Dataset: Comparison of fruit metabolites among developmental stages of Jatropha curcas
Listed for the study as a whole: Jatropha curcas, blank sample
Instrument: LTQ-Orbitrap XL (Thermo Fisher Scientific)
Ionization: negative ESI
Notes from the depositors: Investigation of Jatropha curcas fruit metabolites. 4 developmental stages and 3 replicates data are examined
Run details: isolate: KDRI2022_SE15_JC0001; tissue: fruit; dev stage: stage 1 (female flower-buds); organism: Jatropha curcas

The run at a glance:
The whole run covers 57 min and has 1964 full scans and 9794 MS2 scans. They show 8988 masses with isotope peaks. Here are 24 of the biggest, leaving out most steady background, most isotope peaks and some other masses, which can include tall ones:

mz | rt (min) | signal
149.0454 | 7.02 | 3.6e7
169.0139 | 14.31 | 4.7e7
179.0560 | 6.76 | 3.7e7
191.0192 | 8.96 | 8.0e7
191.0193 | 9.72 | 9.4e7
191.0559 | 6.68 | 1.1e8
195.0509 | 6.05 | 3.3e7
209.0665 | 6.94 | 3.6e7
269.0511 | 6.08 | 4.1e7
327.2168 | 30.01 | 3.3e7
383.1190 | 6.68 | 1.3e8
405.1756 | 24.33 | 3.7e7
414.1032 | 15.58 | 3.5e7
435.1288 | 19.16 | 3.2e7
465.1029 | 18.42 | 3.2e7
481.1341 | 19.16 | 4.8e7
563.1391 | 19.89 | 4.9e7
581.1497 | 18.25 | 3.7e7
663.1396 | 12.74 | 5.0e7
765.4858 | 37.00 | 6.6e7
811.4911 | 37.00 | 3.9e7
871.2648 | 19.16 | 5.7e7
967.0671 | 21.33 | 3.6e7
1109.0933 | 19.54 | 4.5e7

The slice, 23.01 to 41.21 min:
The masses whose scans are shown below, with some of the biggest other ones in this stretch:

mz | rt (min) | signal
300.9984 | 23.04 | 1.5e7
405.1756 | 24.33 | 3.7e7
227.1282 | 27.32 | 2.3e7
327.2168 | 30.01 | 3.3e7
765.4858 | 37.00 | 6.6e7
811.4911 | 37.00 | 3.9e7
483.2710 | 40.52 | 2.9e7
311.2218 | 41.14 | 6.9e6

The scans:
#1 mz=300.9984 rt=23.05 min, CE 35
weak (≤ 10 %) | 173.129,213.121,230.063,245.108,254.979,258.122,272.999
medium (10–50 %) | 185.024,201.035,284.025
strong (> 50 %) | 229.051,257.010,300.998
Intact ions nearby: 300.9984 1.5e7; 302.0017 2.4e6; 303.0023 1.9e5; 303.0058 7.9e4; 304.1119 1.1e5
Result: [M-H]- of C14H6O8: Ellagic acid, O=c1oc2c(O)c(O)cc3c(=O)oc4c(O)c(O)cc1c4c23, or an isomer much like it.
Chance of each structure for C14H6O8 [M-H]-:
  Ellagic acid, O=c1oc2c(O)c(O)cc3c(=O)oc4c(O)c(O)cc1c4c23: 0.44
  O=c1c(O)cc2c(O)oc3c(=O)cc(O)c4c(O)oc1c2c43: 0.05
  O=c1cc(O)c2c(O)oc3c(=O)cc(O)c4c(O)oc1c2c43: 0.05
  not listed: 0.46

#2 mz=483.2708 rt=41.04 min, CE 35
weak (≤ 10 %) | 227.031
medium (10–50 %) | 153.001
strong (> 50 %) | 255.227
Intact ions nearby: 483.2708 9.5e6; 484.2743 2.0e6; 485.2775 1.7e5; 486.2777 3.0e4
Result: C22H44O9P-; most likely C22H45O9P as [M-H]-. No structure assigned. Likely class: Glycerophospholipids.

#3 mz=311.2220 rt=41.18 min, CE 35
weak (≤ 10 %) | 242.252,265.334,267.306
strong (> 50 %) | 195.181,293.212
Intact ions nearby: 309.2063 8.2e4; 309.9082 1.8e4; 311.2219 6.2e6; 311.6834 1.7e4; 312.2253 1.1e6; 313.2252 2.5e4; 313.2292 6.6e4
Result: Ion formula C18H31O4-; adduct and structure open.

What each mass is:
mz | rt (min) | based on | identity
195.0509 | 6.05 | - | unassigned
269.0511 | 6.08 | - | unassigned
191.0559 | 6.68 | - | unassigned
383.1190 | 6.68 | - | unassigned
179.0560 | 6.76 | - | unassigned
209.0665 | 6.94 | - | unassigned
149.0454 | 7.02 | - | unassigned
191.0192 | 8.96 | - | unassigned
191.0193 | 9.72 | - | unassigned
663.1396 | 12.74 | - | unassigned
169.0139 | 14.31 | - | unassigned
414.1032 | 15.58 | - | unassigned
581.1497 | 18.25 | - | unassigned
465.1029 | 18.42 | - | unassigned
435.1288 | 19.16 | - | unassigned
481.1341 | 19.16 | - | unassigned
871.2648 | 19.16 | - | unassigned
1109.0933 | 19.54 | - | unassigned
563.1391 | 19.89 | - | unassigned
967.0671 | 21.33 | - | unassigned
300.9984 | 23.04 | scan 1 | Ellagic acid or an isomer, C14H6O8 [M-H]-
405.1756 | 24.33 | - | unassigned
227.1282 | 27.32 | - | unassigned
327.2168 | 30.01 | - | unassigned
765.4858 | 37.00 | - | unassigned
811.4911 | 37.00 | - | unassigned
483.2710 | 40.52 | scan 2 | probably C22H45O9P [M-H]-
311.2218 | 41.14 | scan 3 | C18H31O4-